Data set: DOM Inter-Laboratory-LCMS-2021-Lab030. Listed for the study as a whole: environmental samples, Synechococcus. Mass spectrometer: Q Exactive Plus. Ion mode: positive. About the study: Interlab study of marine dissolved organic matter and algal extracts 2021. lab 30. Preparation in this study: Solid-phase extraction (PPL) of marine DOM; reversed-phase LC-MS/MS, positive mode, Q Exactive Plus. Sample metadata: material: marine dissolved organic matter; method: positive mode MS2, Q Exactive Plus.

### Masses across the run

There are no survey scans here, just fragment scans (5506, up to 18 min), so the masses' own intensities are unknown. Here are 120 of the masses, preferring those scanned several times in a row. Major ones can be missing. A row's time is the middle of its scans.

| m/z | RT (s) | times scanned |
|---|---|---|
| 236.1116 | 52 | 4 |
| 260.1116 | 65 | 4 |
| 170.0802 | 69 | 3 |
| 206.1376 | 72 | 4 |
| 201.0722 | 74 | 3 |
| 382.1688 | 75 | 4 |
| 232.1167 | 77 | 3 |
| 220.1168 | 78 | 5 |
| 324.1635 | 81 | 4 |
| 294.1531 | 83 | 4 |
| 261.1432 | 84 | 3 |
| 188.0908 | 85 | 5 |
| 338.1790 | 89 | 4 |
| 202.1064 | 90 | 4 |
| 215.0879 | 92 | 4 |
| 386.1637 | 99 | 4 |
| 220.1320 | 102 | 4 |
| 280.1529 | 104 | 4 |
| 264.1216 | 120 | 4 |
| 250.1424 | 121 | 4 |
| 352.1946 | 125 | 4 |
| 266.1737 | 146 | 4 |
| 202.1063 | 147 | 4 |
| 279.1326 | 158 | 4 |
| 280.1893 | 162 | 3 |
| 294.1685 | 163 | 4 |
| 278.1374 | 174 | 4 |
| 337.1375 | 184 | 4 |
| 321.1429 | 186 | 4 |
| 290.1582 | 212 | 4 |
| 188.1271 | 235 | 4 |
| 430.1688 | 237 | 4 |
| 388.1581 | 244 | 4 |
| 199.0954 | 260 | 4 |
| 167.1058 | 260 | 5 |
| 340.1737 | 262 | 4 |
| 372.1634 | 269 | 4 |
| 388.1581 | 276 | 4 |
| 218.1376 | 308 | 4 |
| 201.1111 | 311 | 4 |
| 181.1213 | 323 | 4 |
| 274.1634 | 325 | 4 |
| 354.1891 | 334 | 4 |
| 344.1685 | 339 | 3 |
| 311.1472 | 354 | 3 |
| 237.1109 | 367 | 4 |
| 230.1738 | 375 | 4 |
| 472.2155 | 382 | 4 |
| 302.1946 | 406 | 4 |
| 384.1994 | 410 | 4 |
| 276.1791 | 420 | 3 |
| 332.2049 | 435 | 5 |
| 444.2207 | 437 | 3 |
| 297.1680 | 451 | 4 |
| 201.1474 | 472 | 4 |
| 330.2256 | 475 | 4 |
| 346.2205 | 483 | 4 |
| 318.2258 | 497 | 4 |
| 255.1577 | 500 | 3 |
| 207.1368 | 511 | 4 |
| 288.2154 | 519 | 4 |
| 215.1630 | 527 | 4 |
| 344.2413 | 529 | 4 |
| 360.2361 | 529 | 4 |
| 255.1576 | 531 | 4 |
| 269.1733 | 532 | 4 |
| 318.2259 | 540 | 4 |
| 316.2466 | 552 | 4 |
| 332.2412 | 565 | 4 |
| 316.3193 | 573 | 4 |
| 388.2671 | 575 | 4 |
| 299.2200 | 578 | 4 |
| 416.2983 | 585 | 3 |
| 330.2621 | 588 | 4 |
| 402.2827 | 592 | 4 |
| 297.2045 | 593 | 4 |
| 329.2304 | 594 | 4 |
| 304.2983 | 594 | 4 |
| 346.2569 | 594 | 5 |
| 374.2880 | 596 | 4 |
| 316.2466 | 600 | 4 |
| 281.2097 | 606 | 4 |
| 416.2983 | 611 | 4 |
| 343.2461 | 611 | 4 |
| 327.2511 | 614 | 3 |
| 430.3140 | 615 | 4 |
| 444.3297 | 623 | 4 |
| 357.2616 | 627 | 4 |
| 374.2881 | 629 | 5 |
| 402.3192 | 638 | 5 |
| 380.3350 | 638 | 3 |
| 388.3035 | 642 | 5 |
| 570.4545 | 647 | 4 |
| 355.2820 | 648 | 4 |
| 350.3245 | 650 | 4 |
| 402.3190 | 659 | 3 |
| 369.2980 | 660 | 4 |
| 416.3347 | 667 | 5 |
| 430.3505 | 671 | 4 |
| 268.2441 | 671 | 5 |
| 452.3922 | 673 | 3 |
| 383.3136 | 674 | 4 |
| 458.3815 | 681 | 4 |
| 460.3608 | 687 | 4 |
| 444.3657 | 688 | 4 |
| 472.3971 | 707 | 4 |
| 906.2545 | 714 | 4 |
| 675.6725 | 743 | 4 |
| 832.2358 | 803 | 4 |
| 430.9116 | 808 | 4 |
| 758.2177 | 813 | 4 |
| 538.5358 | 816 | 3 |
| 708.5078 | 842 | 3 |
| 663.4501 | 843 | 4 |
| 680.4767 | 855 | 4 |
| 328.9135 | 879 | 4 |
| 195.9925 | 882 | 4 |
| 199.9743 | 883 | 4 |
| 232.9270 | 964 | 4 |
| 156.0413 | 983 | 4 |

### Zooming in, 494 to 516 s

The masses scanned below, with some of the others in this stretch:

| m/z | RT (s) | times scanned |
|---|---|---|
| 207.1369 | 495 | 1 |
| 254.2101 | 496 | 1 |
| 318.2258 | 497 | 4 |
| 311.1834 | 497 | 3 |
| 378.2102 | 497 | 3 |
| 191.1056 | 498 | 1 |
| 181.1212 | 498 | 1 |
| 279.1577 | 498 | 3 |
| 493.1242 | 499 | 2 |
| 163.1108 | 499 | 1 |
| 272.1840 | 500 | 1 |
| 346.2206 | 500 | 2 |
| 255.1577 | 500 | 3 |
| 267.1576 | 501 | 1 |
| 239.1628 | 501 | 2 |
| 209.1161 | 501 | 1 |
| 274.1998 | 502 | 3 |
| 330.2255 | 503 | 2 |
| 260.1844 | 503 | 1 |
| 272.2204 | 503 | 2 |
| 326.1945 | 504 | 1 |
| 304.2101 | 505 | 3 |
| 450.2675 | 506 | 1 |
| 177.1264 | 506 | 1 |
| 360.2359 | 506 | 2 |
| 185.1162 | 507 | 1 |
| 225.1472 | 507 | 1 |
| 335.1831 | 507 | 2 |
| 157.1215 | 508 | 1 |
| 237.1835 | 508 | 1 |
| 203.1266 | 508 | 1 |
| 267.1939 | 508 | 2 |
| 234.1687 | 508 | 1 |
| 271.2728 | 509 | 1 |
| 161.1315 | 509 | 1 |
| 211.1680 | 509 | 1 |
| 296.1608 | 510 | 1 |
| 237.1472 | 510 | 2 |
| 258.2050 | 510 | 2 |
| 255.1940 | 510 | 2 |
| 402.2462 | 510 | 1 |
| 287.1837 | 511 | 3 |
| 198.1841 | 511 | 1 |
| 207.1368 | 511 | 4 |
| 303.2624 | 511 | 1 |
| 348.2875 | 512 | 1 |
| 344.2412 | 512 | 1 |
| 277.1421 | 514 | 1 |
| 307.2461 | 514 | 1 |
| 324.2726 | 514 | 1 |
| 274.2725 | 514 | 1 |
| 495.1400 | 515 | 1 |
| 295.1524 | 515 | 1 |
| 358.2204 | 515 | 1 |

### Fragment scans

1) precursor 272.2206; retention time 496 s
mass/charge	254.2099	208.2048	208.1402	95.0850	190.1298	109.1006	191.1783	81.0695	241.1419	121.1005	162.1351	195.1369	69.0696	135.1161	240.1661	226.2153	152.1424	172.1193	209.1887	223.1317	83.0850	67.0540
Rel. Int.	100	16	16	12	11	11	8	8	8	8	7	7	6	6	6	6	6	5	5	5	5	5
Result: Likely formula C15H29NO3 ([M+H]+, ion C15H30NO3+). Estimated probability 0.87.
Peak formulas, by exact mass: 67.0540: C5H7+; 69.0696: C5H9+; 81.0695: C6H9+; 83.0850: C6H11+; 95.0850: C7H11+; 109.1006: C8H13+; 121.1005: C9H13+; 135.1161: C10H15+; 152.1424: C10H18N+; 191.1783: C14H23+; 195.1369: C12H19O2+; 208.2048: C14H26N+; 209.1887: C14H25O+; 226.2153: C14H28NO+; 254.2099: C15H28NO2+

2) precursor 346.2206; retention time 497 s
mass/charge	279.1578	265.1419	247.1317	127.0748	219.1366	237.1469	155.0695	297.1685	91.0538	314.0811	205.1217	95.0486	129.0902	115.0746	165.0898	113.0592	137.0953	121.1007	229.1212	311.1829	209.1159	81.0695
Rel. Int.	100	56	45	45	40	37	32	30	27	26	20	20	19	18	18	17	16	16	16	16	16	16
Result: Likely formula C17H28O6 ([M+NH4]+, ion C17H32NO6+). Estimated probability 0.99.
Peak formulas, by exact mass: 81.0695: C6H9+; 91.0538: C7H7+; 95.0486: C6H7O+; 113.0592: C6H9O2+; 115.0746: C6H11O2+; 121.1007: C9H13+; 127.0748: C7H11O2+; 129.0902: C7H13O2+; 137.0953: C9H13O+; 155.0695: C8H11O3+; 165.0898: C10H13O2+; 219.1366: C14H19O2+; 229.1212: C15H17O2+; 237.1469: C14H21O3+; 247.1317: C15H19O3+; 265.1419: C15H21O4+; 279.1578: C16H23O4+; 297.1685: C16H25O5+; 311.1829: C17H27O5+

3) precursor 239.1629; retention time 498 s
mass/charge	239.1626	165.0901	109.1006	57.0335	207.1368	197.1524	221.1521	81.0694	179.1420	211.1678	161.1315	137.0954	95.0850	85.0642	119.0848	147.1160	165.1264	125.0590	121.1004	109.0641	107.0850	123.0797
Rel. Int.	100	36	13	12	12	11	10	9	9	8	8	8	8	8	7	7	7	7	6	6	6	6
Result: The ion is C14H23O3+. Estimated probability 1.00.
Peak formulas, by exact mass: 57.0335: C3H5O+; 81.0694: C6H9+; 85.0642: C5H9O+; 95.0850: C7H11+; 107.0850: C8H11+; 109.0641: C7H9O+; 109.1006: C8H13+; 119.0848: C9H11+; 121.1004: C9H13+; 123.0797: C8H11O+; 125.0590: C7H9O2+; 137.0954: C9H13O+; 147.1160: C11H15+; 161.1315: C12H17+; 165.0901: C10H13O2+; 165.1264: C11H17O+; 179.1420: C12H19O+; 197.1524: C12H21O2+; 207.1368: C13H19O2+; 211.1678: C13H23O2+; 221.1521: C14H21O2+; 239.1626: C14H23O3+ precursor

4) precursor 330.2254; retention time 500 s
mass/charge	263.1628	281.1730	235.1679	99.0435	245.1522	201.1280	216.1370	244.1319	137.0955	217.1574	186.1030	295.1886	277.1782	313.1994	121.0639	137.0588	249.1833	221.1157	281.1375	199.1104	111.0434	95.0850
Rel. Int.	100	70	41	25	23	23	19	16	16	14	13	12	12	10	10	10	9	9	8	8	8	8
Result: Likely formula C17H28O5 ([M+NH4]+, ion C17H32NO5+). Estimated probability 0.98.
Peak formulas, by exact mass: 95.0850: C7H11+; 99.0435: C5H7O2+; 111.0434: C6H7O2+; 121.0639: C8H9O+; 137.0588: C8H9O2+; 137.0955: C9H13O+; 199.1104: C14H15O+; 216.1370: C14H18NO+; 217.1574: C15H21O+; 235.1679: C15H23O2+; 245.1522: C16H21O2+; 249.1833: C16H25O2+; 263.1628: C16H23O3+; 277.1782: C17H25O3+; 281.1730: C16H25O4+; 295.1886: C17H27O4+; 313.1994: C17H29O5+

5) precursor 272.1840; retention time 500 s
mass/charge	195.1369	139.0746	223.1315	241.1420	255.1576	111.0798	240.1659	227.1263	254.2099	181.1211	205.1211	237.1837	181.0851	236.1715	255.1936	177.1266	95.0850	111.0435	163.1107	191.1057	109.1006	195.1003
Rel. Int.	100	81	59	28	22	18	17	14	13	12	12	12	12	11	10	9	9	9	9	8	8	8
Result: Likely formula C14H22O4 ([M+NH4]+, ion C14H26NO4+). Estimated probability 0.98.
Peak formulas, by exact mass: 95.0850: C7H11+; 109.1006: C8H13+; 111.0435: C6H7O2+; 111.0798: C7H11O+; 139.0746: C8H11O2+; 163.1107: C11H15O+; 177.1266: C12H17O+; 181.1211: C11H17O2+; 191.1057: C12H15O2+; 195.1003: C11H15O3+; 195.1369: C12H19O2+; 205.1211: C13H17O2+; 223.1315: C13H19O3+; 227.1263: C12H19O4+; 241.1420: C13H21O4+; 255.1576: C14H23O4+

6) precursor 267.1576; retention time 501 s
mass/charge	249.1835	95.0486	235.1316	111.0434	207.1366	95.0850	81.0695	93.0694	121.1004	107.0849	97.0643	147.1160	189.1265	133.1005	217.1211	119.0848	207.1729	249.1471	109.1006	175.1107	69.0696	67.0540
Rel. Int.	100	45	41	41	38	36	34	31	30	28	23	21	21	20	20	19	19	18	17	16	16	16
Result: The ion is C15H23O4+. Estimated probability 1.00.
Peak formulas, by exact mass: 67.0540: C5H7+; 69.0696: C5H9+; 81.0695: C6H9+; 93.0694: C7H9+; 95.0486: C6H7O+; 95.0850: C7H11+; 97.0643: C6H9O+; 107.0849: C8H11+; 109.1006: C8H13+; 111.0434: C6H7O2+; 119.0848: C9H11+; 121.1004: C9H13+; 133.1005: C10H13+; 147.1160: C11H15+; 175.1107: C12H15O+; 189.1265: C13H17O+; 207.1366: C13H19O2+; 217.1211: C14H17O2+; 235.1316: C14H19O3+; 249.1471: C15H21O3+

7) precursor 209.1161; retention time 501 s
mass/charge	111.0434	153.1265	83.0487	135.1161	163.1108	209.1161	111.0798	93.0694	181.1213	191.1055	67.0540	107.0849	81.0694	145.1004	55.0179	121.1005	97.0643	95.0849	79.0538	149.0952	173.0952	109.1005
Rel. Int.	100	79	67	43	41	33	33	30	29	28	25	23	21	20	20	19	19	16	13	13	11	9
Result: The ion is C12H17O3+. Estimated probability 1.00.
Peak formulas, by exact mass: 55.0179: C3H3O+; 67.0540: C5H7+; 79.0538: C6H7+; 81.0694: C6H9+; 83.0487: C5H7O+; 93.0694: C7H9+; 95.0849: C7H11+; 97.0643: C6H9O+; 107.0849: C8H11+; 109.1005: C8H13+; 111.0434: C6H7O2+; 111.0798: C7H11O+; 121.1005: C9H13+; 135.1161: C10H15+; 145.1004: C11H13+; 149.0952: C10H13O+; 153.1265: C10H17O+; 163.1108: C11H15O+; 173.0952: C12H13O+; 181.1213: C11H17O2+; 191.1055: C12H15O2+; 209.1161: C12H17O3+ precursor

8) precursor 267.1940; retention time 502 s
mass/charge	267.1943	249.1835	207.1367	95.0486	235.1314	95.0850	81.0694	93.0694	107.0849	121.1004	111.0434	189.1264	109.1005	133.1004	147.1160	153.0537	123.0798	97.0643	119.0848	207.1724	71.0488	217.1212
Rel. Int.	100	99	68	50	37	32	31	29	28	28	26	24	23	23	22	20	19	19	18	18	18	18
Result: The ion is C16H27O3+. Estimated probability 1.00.
Peak formulas, by exact mass: 71.0488: C4H7O+; 81.0694: C6H9+; 93.0694: C7H9+; 95.0486: C6H7O+; 95.0850: C7H11+; 97.0643: C6H9O+; 107.0849: C8H11+; 109.1005: C8H13+; 111.0434: C6H7O2+; 119.0848: C9H11+; 121.1004: C9H13+; 123.0798: C8H11O+; 133.1004: C10H13+; 147.1160: C11H15+; 153.0537: C8H9O3+; 189.1264: C13H17O+; 207.1367: C13H19O2+; 207.1724: C14H23O+; 249.1835: C16H25O2+; 267.1943: C16H27O3+ precursor

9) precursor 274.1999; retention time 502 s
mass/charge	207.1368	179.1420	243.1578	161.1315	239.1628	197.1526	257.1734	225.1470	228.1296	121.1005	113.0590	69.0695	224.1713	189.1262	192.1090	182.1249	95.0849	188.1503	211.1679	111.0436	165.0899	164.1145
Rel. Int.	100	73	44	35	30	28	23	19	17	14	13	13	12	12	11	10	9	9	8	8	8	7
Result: The ion is C14H28NO4+. Estimated probability 1.00.
Peak formulas, by exact mass: 69.0695: C5H9+; 95.0849: C7H11+; 111.0436: C6H7O2+; 113.0590: C6H9O2+; 121.1005: C9H13+; 161.1315: C12H17+; 179.1420: C12H19O+; 189.1262: C13H17O+; 197.1526: C12H21O2+; 207.1368: C13H19O2+; 211.1679: C13H23O2+; 225.1470: C13H21O3+; 239.1628: C14H23O3+; 243.1578: C13H23O4+; 257.1734: C14H25O4+

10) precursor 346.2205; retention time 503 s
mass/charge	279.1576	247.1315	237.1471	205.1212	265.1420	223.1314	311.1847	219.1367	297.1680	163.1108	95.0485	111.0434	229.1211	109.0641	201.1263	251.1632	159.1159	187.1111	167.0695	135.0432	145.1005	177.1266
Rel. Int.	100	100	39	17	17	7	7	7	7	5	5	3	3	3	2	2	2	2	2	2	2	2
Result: Likely formula C17H28O6 ([M+NH4]+, ion C17H32NO6+). Estimated probability 0.99.
Peak formulas, by exact mass: 95.0485: C6H7O+; 163.1108: C11H15O+; 219.1367: C14H19O2+; 237.1471: C14H21O3+; 247.1315: C15H19O3+; 265.1420: C15H21O4+; 279.1576: C16H23O4+; 297.1680: C16H25O5+

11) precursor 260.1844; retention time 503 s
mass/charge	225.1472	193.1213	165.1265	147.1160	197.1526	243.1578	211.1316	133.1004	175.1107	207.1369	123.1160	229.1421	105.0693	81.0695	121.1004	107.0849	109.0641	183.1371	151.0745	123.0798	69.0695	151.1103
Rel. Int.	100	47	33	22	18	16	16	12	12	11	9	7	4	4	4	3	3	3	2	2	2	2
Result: Likely formula C13H22O4 ([M+NH4]+, ion C13H26NO4+). Estimated probability 1.00.
Peak formulas, by exact mass: 105.0693: C8H9+; 123.1160: C9H15+; 133.1004: C10H13+; 147.1160: C11H15+; 165.1265: C11H17O+; 175.1107: C12H15O+; 193.1213: C12H17O2+; 197.1526: C12H21O2+; 207.1369: C13H19O2+; 211.1316: C12H19O3+; 225.1472: C13H21O3+; 229.1421: C12H21O4+; 243.1578: C13H23O4+

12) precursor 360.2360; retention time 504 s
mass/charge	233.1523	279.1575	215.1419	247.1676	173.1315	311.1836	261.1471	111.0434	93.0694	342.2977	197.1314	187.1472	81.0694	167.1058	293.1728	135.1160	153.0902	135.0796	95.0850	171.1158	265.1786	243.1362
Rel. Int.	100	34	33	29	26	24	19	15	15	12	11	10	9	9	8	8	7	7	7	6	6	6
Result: Likely formula C18H30O6 ([M+NH4]+, ion C18H34NO6+). Estimated probability 0.99.
Peak formulas, by exact mass: 81.0694: C6H9+; 93.0694: C7H9+; 95.0850: C7H11+; 111.0434: C6H7O2+; 135.0796: C9H11O+; 135.1160: C10H15+; 153.0902: C9H13O2+; 167.1058: C10H15O2+; 171.1158: C13H15+; 173.1315: C13H17+; 187.1472: C14H19+; 197.1314: C15H17+; 215.1419: C15H19O+; 233.1523: C15H21O2+; 243.1362: C16H19O2+; 247.1676: C16H23O2+; 261.1471: C16H21O3+; 265.1786: C16H25O3+; 279.1575: C16H23O4+; 293.1728: C17H25O4+; 311.1836: C17H27O5+

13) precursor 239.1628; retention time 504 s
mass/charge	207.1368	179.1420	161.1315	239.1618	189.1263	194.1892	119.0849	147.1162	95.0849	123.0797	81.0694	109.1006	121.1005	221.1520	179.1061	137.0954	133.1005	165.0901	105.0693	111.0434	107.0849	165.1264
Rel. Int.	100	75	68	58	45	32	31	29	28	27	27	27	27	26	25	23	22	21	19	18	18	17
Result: The ion is C14H23O3+. Estimated probability 1.00.
Peak formulas, by exact mass: 81.0694: C6H9+; 95.0849: C7H11+; 105.0693: C8H9+; 107.0849: C8H11+; 109.1006: C8H13+; 111.0434: C6H7O2+; 119.0849: C9H11+; 121.1005: C9H13+; 123.0797: C8H11O+; 133.1005: C10H13+; 137.0954: C9H13O+; 147.1162: C11H15+; 161.1315: C12H17+; 165.0901: C10H13O2+; 165.1264: C11H17O+; 179.1061: C11H15O2+; 179.1420: C12H19O+; 189.1263: C13H17O+; 207.1368: C13H19O2+; 221.1520: C14H21O2+; 239.1618: C14H23O3+ precursor

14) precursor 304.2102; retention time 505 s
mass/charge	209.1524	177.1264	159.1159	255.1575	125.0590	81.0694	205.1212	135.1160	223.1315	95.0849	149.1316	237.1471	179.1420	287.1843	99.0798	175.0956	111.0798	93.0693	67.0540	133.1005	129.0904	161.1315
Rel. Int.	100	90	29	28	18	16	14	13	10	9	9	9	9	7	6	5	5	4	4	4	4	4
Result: The ion is C15H30NO5+. Estimated probability 1.00.
Peak formulas, by exact mass: 67.0540: C5H7+; 81.0694: C6H9+; 93.0693: C7H9+; 95.0849: C7H11+; 99.0798: C6H11O+; 111.0798: C7H11O+; 125.0590: C7H9O2+; 129.0904: C7H13O2+; 133.1005: C10H13+; 135.1160: C10H15+; 149.1316: C11H17+; 159.1159: C12H15+; 175.0956: C8H15O4+; 177.1264: C12H17O+; 179.1420: C12H19O+; 205.1212: C13H17O2+; 209.1524: C13H21O2+; 223.1315: C13H19O3+; 237.1471: C14H21O3+; 255.1575: C14H23O4+; 287.1843: C15H27O5+

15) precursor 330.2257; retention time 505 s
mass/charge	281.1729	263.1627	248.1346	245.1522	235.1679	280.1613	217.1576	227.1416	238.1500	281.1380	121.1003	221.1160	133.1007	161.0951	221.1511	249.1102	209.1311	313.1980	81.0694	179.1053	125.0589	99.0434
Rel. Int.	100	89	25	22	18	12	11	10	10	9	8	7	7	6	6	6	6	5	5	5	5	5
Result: Likely formula C17H28O5 ([M+NH4]+, ion C17H32NO5+). Estimated probability 0.96.
Peak formulas, by exact mass: 81.0694: C6H9+; 99.0434: C5H7O2+; 121.1003: C9H13+; 125.0589: C7H9O2+; 133.1007: C10H13+; 161.0951: C11H13O+; 179.1053: C11H15O2+; 217.1576: C15H21O+; 227.1416: C16H19O+; 235.1679: C15H23O2+; 245.1522: C16H21O2+; 263.1627: C16H23O3+; 281.1729: C16H25O4+

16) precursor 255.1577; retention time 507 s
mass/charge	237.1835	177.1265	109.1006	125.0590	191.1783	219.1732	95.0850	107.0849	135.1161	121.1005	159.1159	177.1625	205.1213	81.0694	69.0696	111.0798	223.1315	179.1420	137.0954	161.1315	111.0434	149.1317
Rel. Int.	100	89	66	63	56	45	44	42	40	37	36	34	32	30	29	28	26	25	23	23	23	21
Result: Elutes with scan 5, and the two masses fit one molecule, C14H22O4, as [M+NH4]+ there and [M+H]+ here. So this ion is probably C14H23O4+.
Peak formulas, by exact mass: 69.0696: C5H9+; 81.0694: C6H9+; 95.0850: C7H11+; 107.0849: C8H11+; 109.1006: C8H13+; 111.0434: C6H7O2+; 111.0798: C7H11O+; 121.1005: C9H13+; 125.0590: C7H9O2+; 135.1161: C10H15+; 137.0954: C9H13O+; 149.1317: C11H17+; 159.1159: C12H15+; 161.1315: C12H17+; 177.1265: C12H17O+; 177.1625: C13H21+; 179.1420: C12H19O+; 205.1213: C13H17O2+; 223.1315: C13H19O3+

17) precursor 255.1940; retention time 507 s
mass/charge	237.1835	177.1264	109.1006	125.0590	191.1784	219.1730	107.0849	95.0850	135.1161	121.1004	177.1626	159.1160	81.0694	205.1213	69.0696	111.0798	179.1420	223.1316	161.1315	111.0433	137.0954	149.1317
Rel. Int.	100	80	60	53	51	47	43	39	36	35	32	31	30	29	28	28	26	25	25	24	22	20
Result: The ion is C15H27O3+. Estimated probability 1.00.
Peak formulas, by exact mass: 69.0696: C5H9+; 81.0694: C6H9+; 95.0850: C7H11+; 107.0849: C8H11+; 109.1006: C8H13+; 111.0433: C6H7O2+; 111.0798: C7H11O+; 121.1004: C9H13+; 125.0590: C7H9O2+; 135.1161: C10H15+; 137.0954: C9H13O+; 149.1317: C11H17+; 159.1160: C12H15+; 161.1315: C12H17+; 177.1264: C12H17O+; 177.1626: C13H21+; 179.1420: C12H19O+; 191.1784: C14H23+; 219.1730: C15H23O+; 237.1835: C15H25O2+

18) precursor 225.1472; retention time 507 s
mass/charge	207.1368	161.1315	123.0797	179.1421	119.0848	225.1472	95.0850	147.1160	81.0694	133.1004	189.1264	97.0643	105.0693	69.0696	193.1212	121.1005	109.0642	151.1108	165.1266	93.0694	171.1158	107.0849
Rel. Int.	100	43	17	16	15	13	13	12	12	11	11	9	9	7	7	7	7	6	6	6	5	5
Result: The ion is C13H21O3+. Estimated probability 1.00.
Peak formulas, by exact mass: 69.0696: C5H9+; 81.0694: C6H9+; 93.0694: C7H9+; 95.0850: C7H11+; 97.0643: C6H9O+; 105.0693: C8H9+; 107.0849: C8H11+; 109.0642: C7H9O+; 119.0848: C9H11+; 121.1005: C9H13+; 123.0797: C8H11O+; 133.1004: C10H13+; 147.1160: C11H15+; 151.1108: C10H15O+; 161.1315: C12H17+; 165.1266: C11H17O+; 171.1158: C13H15+; 179.1421: C12H19O+; 189.1264: C13H17O+; 193.1212: C12H17O2+; 207.1368: C13H19O2+; 225.1472: C13H21O3+ precursor

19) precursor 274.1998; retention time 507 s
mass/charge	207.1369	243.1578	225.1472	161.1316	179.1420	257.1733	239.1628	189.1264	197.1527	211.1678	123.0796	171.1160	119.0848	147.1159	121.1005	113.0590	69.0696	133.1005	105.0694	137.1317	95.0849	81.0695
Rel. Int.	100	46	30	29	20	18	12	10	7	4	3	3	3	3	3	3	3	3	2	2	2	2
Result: The ion is C14H28NO4+. Estimated probability 1.00.
Peak formulas, by exact mass: 161.1316: C12H17+; 179.1420: C12H19O+; 189.1264: C13H17O+; 197.1527: C12H21O2+; 207.1369: C13H19O2+; 211.1678: C13H23O2+; 225.1472: C13H21O3+; 239.1628: C14H23O3+; 243.1578: C13H23O4+; 257.1733: C14H25O4+

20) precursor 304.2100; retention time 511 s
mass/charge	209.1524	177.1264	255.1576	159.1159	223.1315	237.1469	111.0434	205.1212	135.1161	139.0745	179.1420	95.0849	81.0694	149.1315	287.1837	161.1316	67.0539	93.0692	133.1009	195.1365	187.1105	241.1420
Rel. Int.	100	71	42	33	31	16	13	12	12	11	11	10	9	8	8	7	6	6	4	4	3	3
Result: Likely formula C15H26O5 ([M+NH4]+, ion C15H30NO5+). Estimated probability 0.99.
Peak formulas, by exact mass: 67.0539: C5H7+; 81.0694: C6H9+; 93.0692: C7H9+; 95.0849: C7H11+; 111.0434: C6H7O2+; 135.1161: C10H15+; 139.0745: C8H11O2+; 149.1315: C11H17+; 159.1159: C12H15+; 161.1316: C12H17+; 177.1264: C12H17O+; 179.1420: C12H19O+; 205.1212: C13H17O2+; 209.1524: C13H21O2+; 223.1315: C13H19O3+; 237.1469: C14H21O3+; 255.1576: C14H23O4+; 287.1837: C15H27O5+

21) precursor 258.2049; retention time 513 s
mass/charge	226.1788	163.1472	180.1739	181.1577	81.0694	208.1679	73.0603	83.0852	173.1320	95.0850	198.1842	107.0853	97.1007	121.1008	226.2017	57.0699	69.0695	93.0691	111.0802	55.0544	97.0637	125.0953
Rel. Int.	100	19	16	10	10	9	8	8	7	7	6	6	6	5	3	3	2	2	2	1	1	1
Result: Likely formula C14H27NO3 ([M+H]+, ion C14H28NO3+). Estimated probability 0.98.
Peak formulas, by exact mass: 81.0694: C6H9+; 83.0852: C6H11+; 95.0850: C7H11+; 97.1007: C7H13+; 107.0853: C8H11+; 121.1008: C9H13+; 163.1472: C12H19+; 173.1320: C13H17+; 180.1739: C12H22N+; 181.1577: C12H21O+; 198.1842: C12H24NO+; 208.1679: C13H22NO+; 226.1788: C13H24NO2+
Possible structures for C14H27NO3 [M+H]+ (probability): COC(=O)CCCCCCCCCCCC(N)=O (in silico), p=0.09; 14-amino-14-oxotetradecanoic acid, NC(=O)CCCCCCCCCCCCC(=O)O (in silico), p=0.03; something else, p=0.88

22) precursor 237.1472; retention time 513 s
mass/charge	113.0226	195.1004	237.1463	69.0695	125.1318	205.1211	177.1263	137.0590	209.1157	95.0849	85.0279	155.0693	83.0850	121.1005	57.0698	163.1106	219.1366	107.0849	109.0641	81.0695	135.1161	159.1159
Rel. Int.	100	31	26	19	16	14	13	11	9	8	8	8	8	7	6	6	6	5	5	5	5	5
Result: The ion is C14H21O3+. Estimated probability 0.99.
Peak formulas, by exact mass: 57.0698: C4H9+; 69.0695: C5H9+; 81.0695: C6H9+; 83.0850: C6H11+; 85.0279: C4H5O2+; 95.0849: C7H11+; 107.0849: C8H11+; 109.0641: C7H9O+; 113.0226: C5H5O3+; 121.1005: C9H13+; 125.1318: C9H17+; 135.1161: C10H15+; 137.0590: C8H9O2+; 155.0693: C8H11O3+; 159.1159: C12H15+; 163.1106: C11H15O+; 177.1263: C12H17O+; 195.1004: C11H15O3+; 205.1211: C13H17O2+; 209.1157: C12H17O3+; 219.1366: C14H19O2+; 237.1463: C14H21O3+ precursor

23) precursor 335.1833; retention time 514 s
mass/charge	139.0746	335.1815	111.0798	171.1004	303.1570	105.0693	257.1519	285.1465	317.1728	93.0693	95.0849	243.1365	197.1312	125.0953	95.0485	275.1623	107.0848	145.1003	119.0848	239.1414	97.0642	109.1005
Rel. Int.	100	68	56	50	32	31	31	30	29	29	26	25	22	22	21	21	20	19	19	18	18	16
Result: The ion is C19H27O5+. Estimated probability 1.00.
Peak formulas, by exact mass: 93.0693: C7H9+; 95.0485: C6H7O+; 95.0849: C7H11+; 97.0642: C6H9O+; 105.0693: C8H9+; 107.0848: C8H11+; 109.1005: C8H13+; 111.0798: C7H11O+; 119.0848: C9H11+; 125.0953: C8H13O+; 139.0746: C8H11O2+; 145.1003: C11H13+; 171.1004: C9H15O3+; 197.1312: C15H17+; 239.1414: C17H19O+; 243.1365: C16H19O2+; 257.1519: C17H21O2+; 275.1623: C17H23O3+; 285.1465: C18H21O3+; 303.1570: C18H23O4+; 317.1728: C19H25O4+; 335.1815: C19H27O5+ precursor

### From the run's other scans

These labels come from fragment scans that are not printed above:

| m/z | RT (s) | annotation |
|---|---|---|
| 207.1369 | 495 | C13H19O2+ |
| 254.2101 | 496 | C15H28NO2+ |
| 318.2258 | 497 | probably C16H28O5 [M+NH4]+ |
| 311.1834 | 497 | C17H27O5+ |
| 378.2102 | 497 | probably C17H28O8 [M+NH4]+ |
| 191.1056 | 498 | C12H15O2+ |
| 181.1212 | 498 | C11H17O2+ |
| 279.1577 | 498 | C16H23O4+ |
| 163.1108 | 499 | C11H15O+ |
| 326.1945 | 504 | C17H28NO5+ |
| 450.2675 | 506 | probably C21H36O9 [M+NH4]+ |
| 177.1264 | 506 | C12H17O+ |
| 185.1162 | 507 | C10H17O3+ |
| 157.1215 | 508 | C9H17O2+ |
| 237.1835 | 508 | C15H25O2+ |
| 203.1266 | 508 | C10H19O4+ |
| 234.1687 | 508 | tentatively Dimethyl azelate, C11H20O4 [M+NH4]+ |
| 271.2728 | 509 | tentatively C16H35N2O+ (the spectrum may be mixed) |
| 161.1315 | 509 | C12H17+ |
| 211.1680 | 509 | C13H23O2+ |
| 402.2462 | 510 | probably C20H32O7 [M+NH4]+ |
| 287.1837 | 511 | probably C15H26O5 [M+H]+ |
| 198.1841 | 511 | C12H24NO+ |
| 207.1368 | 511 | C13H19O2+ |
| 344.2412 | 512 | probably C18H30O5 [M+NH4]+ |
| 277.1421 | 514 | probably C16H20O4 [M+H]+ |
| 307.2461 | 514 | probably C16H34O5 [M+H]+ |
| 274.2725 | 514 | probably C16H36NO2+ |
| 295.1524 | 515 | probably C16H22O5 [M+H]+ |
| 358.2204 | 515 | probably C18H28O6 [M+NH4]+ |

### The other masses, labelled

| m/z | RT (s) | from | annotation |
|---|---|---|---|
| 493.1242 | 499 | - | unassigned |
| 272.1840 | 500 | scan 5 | probably C14H22O4 [M+NH4]+ |
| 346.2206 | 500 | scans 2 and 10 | probably C17H28O6 [M+NH4]+ |
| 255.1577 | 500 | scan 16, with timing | probably [M+H]+ of the molecule that gives 272.1840 (C14H22O4) |
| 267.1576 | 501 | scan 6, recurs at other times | C15H23O4+ (perhaps background, or a peak's tail) |
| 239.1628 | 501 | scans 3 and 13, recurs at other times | C14H23O3+ (perhaps background, or a peak's tail) |
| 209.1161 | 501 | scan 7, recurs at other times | C12H17O3+ (perhaps background, or a peak's tail) |
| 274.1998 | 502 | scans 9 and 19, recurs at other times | C14H28NO4+ (perhaps background, or a peak's tail) |
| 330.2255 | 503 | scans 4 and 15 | probably C17H28O5 [M+NH4]+ |
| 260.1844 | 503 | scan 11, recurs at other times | probably C13H22O4 [M+NH4]+ (perhaps background, or a peak's tail) |
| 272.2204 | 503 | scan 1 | probably C15H29NO3 [M+H]+ |
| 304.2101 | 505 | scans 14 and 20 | probably C15H26O5 [M+NH4]+ |
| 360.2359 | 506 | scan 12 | probably C18H30O6 [M+NH4]+ |
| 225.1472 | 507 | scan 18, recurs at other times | C13H21O3+ (perhaps background, or a peak's tail) |
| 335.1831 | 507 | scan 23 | C19H27O5+ |
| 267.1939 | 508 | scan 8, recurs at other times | C16H27O3+ (perhaps background, or a peak's tail) |
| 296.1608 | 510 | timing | probably [M+K]+ of the molecule that gives 258.2050 (C14H27NO3) |
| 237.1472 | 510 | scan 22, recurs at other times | C14H21O3+ (perhaps background, or a peak's tail) |
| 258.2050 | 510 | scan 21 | probably C14H27NO3 [M+H]+ |
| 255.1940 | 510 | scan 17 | C15H27O3+ |
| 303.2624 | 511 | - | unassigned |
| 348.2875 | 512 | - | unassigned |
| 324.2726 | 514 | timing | probably [M+NH4]+ of the molecule that gives 307.2461 (C16H34O5) |
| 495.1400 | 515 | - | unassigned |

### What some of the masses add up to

- At 500 s, 2 masses probably come from one molecule, C14H22O4: 272.1840 [M+NH4]+ and 255.1577 [M+H]+.
- At 510 s, 2 masses probably come from one molecule, C14H27NO3: 258.2050 [M+H]+ and 296.1608 [M+K]+.
- At 514 s, 2 masses probably come from one molecule, C16H34O5: 307.2461 [M+H]+ and 324.2726 [M+NH4]+.